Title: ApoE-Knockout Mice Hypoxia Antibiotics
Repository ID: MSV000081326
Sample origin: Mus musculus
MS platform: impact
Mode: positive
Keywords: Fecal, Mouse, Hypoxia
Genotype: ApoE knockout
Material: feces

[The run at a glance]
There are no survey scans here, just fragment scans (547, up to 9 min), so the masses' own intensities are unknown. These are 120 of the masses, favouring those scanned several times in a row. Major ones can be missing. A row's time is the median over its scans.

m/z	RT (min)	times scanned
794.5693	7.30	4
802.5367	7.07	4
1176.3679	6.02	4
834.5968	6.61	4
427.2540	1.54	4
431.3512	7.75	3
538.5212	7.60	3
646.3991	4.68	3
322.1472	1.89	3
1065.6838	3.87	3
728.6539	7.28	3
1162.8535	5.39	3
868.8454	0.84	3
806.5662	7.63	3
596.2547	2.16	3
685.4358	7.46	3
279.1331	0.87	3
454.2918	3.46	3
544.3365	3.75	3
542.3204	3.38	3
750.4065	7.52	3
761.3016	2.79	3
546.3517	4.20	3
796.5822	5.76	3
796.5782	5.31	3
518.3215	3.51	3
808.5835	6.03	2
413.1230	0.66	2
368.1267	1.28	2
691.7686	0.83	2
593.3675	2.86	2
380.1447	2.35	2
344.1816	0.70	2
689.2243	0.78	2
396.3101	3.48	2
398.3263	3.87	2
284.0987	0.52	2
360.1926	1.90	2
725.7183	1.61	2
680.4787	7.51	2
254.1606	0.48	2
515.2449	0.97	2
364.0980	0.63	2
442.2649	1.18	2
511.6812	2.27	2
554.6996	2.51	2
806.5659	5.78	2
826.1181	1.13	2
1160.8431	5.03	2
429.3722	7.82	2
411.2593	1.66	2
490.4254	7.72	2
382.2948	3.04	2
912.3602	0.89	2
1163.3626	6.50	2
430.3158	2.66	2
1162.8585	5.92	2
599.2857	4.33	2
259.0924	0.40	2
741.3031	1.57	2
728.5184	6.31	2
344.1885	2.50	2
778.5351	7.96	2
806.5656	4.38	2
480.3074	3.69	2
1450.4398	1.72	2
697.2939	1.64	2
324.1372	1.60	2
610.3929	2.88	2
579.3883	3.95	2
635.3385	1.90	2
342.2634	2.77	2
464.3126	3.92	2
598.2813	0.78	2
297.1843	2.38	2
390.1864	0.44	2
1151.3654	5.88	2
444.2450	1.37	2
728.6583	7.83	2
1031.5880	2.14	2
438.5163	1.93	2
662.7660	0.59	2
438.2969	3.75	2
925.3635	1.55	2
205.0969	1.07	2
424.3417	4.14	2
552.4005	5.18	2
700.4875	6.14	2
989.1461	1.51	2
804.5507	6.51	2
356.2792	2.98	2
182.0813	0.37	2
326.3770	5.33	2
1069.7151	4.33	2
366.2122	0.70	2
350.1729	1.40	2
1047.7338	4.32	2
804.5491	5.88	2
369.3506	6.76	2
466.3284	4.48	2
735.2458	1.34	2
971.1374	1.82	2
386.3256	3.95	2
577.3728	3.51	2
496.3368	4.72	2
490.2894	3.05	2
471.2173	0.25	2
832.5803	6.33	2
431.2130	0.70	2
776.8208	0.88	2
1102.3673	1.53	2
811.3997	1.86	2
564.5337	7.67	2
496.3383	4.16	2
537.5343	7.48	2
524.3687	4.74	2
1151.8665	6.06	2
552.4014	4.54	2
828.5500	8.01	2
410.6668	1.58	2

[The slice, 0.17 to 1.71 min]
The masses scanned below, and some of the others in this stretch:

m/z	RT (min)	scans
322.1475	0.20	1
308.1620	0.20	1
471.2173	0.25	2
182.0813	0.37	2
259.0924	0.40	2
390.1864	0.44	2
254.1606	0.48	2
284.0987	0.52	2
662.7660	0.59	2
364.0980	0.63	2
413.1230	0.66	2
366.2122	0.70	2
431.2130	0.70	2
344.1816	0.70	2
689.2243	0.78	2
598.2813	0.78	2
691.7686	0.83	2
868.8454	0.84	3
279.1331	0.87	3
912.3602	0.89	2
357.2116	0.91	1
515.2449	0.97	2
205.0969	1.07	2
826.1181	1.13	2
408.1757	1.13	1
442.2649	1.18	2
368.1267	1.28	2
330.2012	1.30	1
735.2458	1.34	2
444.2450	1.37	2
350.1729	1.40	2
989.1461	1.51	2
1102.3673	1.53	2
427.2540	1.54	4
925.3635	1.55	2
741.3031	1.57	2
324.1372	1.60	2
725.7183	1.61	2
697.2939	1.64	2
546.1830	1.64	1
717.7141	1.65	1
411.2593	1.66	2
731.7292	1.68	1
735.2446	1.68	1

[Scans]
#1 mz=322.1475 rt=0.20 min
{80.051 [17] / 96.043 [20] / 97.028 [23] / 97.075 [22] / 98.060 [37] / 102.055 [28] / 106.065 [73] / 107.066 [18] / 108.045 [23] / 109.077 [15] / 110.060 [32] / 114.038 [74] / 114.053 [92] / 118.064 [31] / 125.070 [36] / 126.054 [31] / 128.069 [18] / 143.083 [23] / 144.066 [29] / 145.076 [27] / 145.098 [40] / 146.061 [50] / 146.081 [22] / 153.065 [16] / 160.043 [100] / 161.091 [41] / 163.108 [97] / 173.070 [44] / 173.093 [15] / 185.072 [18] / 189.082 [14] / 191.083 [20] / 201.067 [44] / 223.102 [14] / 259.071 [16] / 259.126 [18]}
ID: Small ions: 163.108 C6H15N2O3+, 161.091 C6H13N2O3+, 146.081 C6H12NO3+, 144.066 C6H10NO3+, 118.064 C8H8N+, 110.060 C6H8NO+, 108.045 C6H6NO+, 106.065 C7H8N+, 102.055 C4H8NO2+, 98.060 C5H8NO+. Formula: undetermined. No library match.

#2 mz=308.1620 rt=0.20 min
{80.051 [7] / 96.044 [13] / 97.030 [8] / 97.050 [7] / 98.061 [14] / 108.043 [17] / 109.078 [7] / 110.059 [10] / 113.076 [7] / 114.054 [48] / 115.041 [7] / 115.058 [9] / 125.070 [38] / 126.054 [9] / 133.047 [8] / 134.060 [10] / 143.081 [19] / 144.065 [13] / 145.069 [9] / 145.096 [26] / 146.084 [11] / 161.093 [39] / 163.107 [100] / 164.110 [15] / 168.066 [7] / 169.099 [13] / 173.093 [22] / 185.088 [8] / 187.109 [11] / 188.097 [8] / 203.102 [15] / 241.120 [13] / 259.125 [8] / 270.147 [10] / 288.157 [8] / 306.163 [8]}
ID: Small ions: 168.066 C8H10NO3+, 163.107 C6H15N2O3+, 144.065 C6H10NO3+, 143.081 C6H11N2O2+, 114.054 C5H8NO2+, 97.050 C3H5N4+. Formula: undetermined. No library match.

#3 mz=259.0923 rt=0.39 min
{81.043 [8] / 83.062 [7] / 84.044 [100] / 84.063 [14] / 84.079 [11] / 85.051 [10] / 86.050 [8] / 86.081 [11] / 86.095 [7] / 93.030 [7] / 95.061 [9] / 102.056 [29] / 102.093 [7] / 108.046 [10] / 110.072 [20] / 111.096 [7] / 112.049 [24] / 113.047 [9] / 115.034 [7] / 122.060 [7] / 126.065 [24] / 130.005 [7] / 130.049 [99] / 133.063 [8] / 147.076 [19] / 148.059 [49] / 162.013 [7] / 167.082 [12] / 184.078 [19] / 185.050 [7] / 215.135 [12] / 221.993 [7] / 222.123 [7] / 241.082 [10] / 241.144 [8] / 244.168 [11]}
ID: Ion formula C10H15N2O6+; adduct and structure open. Estimated probability 0.98. Class: Carboxylic acids and derivatives.
Peaks:
- m/z 241.082 C10H13N2O5+ (loss of H2O)
- m/z 167.082 C8H11N2O2+ (loss of C2H4O4)
- m/z 147.076 C5H11N2O3+ (loss of C5H4O3)
- m/z 130.049 C5H8NO3+ (loss of C5H7NO3)
- m/z 122.060 C7H8NO+ (loss of C3H7NO5)
- m/z 84.044 C4H6NO+ (loss of C6H9NO5)

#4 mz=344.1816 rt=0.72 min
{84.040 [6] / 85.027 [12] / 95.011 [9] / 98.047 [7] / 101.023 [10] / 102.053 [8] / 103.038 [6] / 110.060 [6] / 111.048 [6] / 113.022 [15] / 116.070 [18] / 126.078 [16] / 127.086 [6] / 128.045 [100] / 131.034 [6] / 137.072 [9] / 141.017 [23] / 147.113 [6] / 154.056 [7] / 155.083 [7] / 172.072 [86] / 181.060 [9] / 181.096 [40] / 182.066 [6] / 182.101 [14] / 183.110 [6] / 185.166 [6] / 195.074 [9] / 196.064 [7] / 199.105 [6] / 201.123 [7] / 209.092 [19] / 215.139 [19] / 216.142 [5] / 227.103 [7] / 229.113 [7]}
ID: Ion formula probably C15H26N3O6+. A better scan would help confirm this. Estimated probability 0.75.
Structure candidates for C15H25N3O6 [M+H]+, most likely first:
- Glu-Val-Pro, CC(C)C(NC(=O)C(N)CCC(=O)O)C(=O)N1CCCC1C(=O)O: 0.15
- Glu-Pro-Val, CC(C)C(NC(=O)C1CCCN1C(=O)C(N)CCC(=O)O)C(=O)O: 0.04
- Asp-Ile-Pro, CCC(C)C(NC(=O)C(N)CC(=O)O)C(=O)N1CCCC1C(=O)O: 0.03
- other: 0.78
Peaks:
- m/z 227.103 C10H15N2O4+ (loss of C5H11NO2)
- m/z 215.139 C10H19N2O3+ (loss of C5H7NO3)
- m/z 209.092 C10H13N2O3+ (loss of C5H13NO3)
- m/z 201.123 C9H17N2O3+ (loss of C6H9NO3)
- m/z 182.066 C5H12NO6+ (loss of C10H14N2)
- m/z 181.060 C8H9N2O3+ (loss of C7H17NO3)
- m/z 172.072 C6H10N3O3+ (loss of C9H16O3)
- m/z 147.113 C6H15N2O2+ (loss of C9H11NO4)
- m/z 141.017 C4H3N3O3+•
- m/z 131.034 C5H7O4+
- m/z 128.045 C4H6N3O2+
- m/z 127.086 C6H11N2O+
- m/z 116.070 C5H10NO2+
- m/z 113.022 C5H5O3+
- m/z 110.060 C6H8NO+
- m/z 101.023 C4H5O3+

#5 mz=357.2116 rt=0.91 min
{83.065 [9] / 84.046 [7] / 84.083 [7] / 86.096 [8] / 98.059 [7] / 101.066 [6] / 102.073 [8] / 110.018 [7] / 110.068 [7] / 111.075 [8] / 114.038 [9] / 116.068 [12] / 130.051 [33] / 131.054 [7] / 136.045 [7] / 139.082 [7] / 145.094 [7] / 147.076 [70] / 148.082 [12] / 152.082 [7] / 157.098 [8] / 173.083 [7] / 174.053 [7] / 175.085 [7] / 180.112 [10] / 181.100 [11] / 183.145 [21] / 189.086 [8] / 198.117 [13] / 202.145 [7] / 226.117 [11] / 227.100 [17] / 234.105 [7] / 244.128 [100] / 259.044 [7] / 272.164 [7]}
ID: Small ions: 147.076 C5H11N2O3+, 86.096 C5H12N+. Formula: undetermined. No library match.

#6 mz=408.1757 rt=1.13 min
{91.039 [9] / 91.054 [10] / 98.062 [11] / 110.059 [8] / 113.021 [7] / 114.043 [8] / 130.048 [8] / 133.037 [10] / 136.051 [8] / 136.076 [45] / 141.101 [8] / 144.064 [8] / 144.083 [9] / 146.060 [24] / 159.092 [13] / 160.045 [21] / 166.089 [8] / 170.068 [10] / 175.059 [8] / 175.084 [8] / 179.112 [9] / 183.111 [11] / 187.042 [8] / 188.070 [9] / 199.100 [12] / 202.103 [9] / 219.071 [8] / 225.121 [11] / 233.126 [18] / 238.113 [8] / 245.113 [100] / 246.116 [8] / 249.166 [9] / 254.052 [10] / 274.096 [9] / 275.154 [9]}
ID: Ion formula probably C19H26N3O7+. Estimated probability 0.54.
Structure candidates for C19H25N3O7 [M+H]+, most likely first:
- Tyr-Pro-Glu, NC(Cc1ccc(O)cc1)C(=O)N1CCCC1C(=O)NC(CCC(=O)O)C(=O)O: 0.15
- other: 0.85
Peaks:
- m/z 245.113 C10H17N2O5+ (loss of C9H9NO2)
- m/z 199.100 C13H13NO+•
- m/z 188.070 C11H10NO2+
- m/z 159.092 C10H11N2+
- m/z 146.060 C9H8NO+
- m/z 141.101 C7H13N2O+
- m/z 136.076 C8H10NO+
- m/z 136.051 C6H6N3O+
- m/z 110.059 C6H8NO+
- m/z 91.054 C7H7+
- m/z 91.039 C3H7O3+

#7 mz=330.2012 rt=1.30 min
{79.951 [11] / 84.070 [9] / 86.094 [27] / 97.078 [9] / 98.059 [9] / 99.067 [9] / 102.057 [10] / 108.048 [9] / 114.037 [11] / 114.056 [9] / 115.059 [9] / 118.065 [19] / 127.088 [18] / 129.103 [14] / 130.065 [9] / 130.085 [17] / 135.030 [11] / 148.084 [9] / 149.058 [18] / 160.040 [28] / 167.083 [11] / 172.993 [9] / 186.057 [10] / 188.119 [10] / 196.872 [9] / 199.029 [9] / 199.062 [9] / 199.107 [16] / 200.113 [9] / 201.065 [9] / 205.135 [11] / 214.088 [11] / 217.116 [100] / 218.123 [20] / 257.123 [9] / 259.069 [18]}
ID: Ion formula probably C15H28N3O5+. This spectrum alone may not be enough to confirm it.

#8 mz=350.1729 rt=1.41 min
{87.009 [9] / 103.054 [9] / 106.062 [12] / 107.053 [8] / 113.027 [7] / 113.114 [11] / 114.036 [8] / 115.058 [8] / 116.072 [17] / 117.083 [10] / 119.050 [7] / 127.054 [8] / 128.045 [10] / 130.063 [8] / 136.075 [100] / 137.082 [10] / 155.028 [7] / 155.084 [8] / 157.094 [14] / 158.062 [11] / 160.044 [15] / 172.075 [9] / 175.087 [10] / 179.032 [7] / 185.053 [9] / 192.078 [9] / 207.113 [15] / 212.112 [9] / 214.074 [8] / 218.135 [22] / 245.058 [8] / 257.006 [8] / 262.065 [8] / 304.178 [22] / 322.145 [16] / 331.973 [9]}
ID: Small ions: 127.054 C10H7+, 103.054 C8H7+. Formula: undetermined. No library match.

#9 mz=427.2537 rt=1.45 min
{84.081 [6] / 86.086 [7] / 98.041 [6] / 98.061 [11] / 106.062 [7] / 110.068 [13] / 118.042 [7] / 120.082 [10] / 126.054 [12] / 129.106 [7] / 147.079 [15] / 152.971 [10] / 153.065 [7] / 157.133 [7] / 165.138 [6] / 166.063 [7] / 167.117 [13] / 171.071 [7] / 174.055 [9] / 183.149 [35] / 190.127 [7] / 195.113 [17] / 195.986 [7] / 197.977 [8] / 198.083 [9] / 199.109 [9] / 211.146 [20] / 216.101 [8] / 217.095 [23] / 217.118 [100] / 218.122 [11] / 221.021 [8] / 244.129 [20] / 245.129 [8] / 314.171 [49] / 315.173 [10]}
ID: Ion formula probably C20H35N4O6+. Estimated probability 0.59.
Structure candidates for C20H34N4O6 [M+H]+, most likely first:
- CCC(C)C(N)C(=O)N1CCCC1C(=O)N1CCCC1C(=O)NC(C(=O)O)C(C)O (in silico): 0.06
- CC(C)CC(N)C(=O)N1CCCC1C(=O)N1CCCC1C(=O)NC(C(=O)O)C(C)O (in silico): 0.04
- other: 0.90
Peaks:
- m/z 314.171 C14H24N3O5+ (loss of C6H11NO)
- m/z 244.129 C10H18N3O4+ (loss of C10H17NO2)
- m/z 217.118 C9H17N2O4+
- m/z 216.101 C13H14NO2+
- m/z 195.113 C10H15N2O2+
- m/z 183.149 C10H19N2O+
- m/z 174.055 C10H8NO2+
- m/z 167.117 C9H15N2O+
- m/z 165.138 C10H17N2+
- m/z 157.133 C8H17N2O+
- m/z 147.079 C8H9N3+•
- m/z 126.054 C4H6N4O+•
- m/z 120.082 C8H10N+
- m/z 98.061 C5H8NO+
- m/z 84.081 C5H10N+

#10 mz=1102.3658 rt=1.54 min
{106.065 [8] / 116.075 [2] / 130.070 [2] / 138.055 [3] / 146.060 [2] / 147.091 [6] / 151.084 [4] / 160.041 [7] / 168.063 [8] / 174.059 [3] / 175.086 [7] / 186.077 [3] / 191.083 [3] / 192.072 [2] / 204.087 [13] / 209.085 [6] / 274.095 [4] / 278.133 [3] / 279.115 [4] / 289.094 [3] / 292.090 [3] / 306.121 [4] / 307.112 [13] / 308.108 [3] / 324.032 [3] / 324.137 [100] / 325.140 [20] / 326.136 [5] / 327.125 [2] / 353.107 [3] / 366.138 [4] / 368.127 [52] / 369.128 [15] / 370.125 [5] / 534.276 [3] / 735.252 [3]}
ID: Small ions: 147.091 C9H11N2+, 106.065 C7H8N+. Formula: undetermined. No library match.

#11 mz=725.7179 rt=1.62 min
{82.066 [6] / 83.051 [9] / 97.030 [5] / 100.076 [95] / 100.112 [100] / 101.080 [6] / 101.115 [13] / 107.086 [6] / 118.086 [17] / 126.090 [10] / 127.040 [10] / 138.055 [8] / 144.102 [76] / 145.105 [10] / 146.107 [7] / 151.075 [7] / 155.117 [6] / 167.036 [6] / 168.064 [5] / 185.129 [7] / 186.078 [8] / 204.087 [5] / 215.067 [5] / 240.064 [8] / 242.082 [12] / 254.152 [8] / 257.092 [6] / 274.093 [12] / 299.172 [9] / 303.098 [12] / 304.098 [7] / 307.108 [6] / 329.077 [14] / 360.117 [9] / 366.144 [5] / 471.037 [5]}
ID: Small ions: 138.055 C7H8NO2+, 118.086 C5H12NO2+, 107.086 C8H11+, 100.112 C6H14N+. Formula: undetermined. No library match.

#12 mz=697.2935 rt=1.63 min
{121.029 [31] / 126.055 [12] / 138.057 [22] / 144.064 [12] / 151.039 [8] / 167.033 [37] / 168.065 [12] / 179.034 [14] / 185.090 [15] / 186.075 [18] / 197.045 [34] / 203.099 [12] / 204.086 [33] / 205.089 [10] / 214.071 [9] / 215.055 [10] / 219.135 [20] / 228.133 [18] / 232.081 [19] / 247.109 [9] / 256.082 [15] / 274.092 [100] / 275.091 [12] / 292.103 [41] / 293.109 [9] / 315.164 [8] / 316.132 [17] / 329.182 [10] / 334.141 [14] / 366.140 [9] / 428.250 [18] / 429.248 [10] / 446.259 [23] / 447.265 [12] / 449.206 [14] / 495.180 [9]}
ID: Small ions: 126.055 C6H8NO2+. Formula: undetermined. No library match.

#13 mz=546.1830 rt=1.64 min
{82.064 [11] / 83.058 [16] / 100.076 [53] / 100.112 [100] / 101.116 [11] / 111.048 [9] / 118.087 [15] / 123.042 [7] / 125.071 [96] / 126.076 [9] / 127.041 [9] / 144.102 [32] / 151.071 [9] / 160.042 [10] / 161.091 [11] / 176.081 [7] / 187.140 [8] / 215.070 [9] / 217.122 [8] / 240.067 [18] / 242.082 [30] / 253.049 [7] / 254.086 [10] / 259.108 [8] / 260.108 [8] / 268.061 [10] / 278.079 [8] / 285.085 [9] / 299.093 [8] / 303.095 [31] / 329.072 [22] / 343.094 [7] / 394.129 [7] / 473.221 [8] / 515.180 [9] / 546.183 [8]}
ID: Small ions: 144.102 C7H14NO2+, 125.071 C6H9N2O+, 118.087 C5H12NO2+, 100.112 C6H14N+, 100.076 C5H10NO+, 82.064 C5H8N+. Formula: undetermined. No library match.

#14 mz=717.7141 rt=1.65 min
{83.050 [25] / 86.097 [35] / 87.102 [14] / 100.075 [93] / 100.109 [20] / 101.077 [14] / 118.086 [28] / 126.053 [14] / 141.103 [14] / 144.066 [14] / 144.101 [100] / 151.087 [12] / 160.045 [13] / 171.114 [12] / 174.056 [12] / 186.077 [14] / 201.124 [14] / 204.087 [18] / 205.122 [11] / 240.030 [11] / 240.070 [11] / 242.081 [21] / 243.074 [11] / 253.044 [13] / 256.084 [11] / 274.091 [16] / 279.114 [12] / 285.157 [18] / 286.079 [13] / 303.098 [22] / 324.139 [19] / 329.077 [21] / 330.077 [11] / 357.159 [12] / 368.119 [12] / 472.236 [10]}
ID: Small ions: 144.066 C6H10NO3+, 118.086 C5H12NO2+, 86.097 C5H12N+, 83.050 C5H7O+. Formula: undetermined. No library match.

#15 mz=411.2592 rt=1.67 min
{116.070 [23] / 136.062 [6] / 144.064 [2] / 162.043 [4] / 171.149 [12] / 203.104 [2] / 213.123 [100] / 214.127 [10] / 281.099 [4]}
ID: Likely CC(C)C(N)C(=O)NC(C(=O)N1CCCC1C(=O)N1CCCC1C(=O)O)C(C)C or a close isomer (C20H34N4O5, [M+H]+). Estimated probability 0.76. Class: Polypeptides.
Peaks:
- m/z 213.123 C10H17N2O3+ (loss of C10H18N2O2)
- m/z 171.149 C9H19N2O+
- m/z 116.070 C5H10NO2+

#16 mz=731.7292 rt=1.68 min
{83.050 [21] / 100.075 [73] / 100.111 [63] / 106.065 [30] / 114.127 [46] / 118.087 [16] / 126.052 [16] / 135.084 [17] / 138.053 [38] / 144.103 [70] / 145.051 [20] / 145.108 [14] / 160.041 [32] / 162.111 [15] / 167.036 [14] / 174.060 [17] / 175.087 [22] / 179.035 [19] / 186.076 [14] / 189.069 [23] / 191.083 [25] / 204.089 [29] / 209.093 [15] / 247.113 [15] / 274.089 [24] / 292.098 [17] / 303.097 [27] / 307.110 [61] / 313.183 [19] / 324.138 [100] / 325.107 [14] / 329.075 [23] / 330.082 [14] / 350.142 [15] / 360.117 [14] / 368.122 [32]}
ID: Small ions: 114.127 C7H16N+, 106.065 C7H8N+, 100.111 C6H14N+. Formula: undetermined. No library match.

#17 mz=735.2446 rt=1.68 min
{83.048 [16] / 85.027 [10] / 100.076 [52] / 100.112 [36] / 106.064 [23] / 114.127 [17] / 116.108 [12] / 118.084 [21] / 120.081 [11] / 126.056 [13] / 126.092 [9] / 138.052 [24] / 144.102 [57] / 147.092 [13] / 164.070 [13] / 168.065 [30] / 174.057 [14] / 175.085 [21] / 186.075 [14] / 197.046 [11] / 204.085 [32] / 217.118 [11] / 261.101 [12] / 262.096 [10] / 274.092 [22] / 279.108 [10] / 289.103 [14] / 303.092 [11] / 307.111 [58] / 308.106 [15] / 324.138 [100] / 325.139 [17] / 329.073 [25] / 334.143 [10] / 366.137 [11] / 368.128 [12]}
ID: Ion formula probably C32H43N6O10S2+. A better scan would help confirm this. Estimated probability 0.81.
Peaks:
- m/z 217.118 C9H17N2O4+
- m/z 186.075 C6H10N4O3+•
- m/z 175.085 C8H9N5+•
- m/z 174.057 C7H12NO2S+
- m/z 168.065 C8H10NO3+
- m/z 164.070 C9H10NO2+
- m/z 147.092 C9H11N2+
- m/z 144.102 C7H14NO2+
- m/z 126.092 C7H12NO+
- m/z 126.056 C6H8NO2+
- m/z 120.081 C8H10N+
- m/z 106.064 C7H8N+
- m/z 100.112 C6H14N+
- m/z 100.076 C5H10NO+

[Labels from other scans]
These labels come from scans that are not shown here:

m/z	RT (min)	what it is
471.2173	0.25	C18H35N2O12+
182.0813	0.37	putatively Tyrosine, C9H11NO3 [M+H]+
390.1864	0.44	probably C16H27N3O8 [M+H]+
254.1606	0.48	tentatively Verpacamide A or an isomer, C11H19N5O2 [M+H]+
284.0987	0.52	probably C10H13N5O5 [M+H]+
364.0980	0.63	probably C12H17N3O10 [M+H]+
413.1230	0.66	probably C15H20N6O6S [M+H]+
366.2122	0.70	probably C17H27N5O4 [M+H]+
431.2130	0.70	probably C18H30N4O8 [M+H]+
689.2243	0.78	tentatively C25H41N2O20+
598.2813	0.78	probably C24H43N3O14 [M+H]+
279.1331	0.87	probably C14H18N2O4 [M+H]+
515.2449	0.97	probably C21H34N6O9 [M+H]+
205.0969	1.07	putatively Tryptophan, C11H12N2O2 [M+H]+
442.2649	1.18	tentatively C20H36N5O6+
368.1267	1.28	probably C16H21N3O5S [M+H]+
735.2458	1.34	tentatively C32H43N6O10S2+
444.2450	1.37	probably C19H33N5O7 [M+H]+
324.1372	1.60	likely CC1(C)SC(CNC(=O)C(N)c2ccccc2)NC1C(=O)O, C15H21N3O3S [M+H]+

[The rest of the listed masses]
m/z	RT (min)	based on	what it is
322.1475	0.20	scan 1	unlabelled
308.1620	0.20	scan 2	unlabelled
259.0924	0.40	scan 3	C10H15N2O6+
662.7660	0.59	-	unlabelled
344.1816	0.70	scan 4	tentatively C15H26N3O6+
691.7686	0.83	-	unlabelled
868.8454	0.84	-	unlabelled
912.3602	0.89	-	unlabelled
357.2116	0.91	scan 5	unlabelled
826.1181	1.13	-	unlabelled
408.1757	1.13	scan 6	tentatively C19H26N3O7+
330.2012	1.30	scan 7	tentatively C15H28N3O5+
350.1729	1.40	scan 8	unlabelled
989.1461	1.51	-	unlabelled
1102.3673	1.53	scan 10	unlabelled
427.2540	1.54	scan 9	tentatively C20H35N4O6+
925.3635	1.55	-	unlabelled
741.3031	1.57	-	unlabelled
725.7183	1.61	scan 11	unlabelled
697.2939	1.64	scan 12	unlabelled
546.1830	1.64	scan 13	unlabelled
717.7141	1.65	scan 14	unlabelled
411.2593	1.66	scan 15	likely CC(C)C(N)C(=O)NC(C(=O)N1CCCC1C(=O)N1CCCC1C(=O)O)C(C)C or an isomer, C20H34N4O5 [M+H]+
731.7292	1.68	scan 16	unlabelled
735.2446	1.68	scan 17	tentatively C32H43N6O10S2+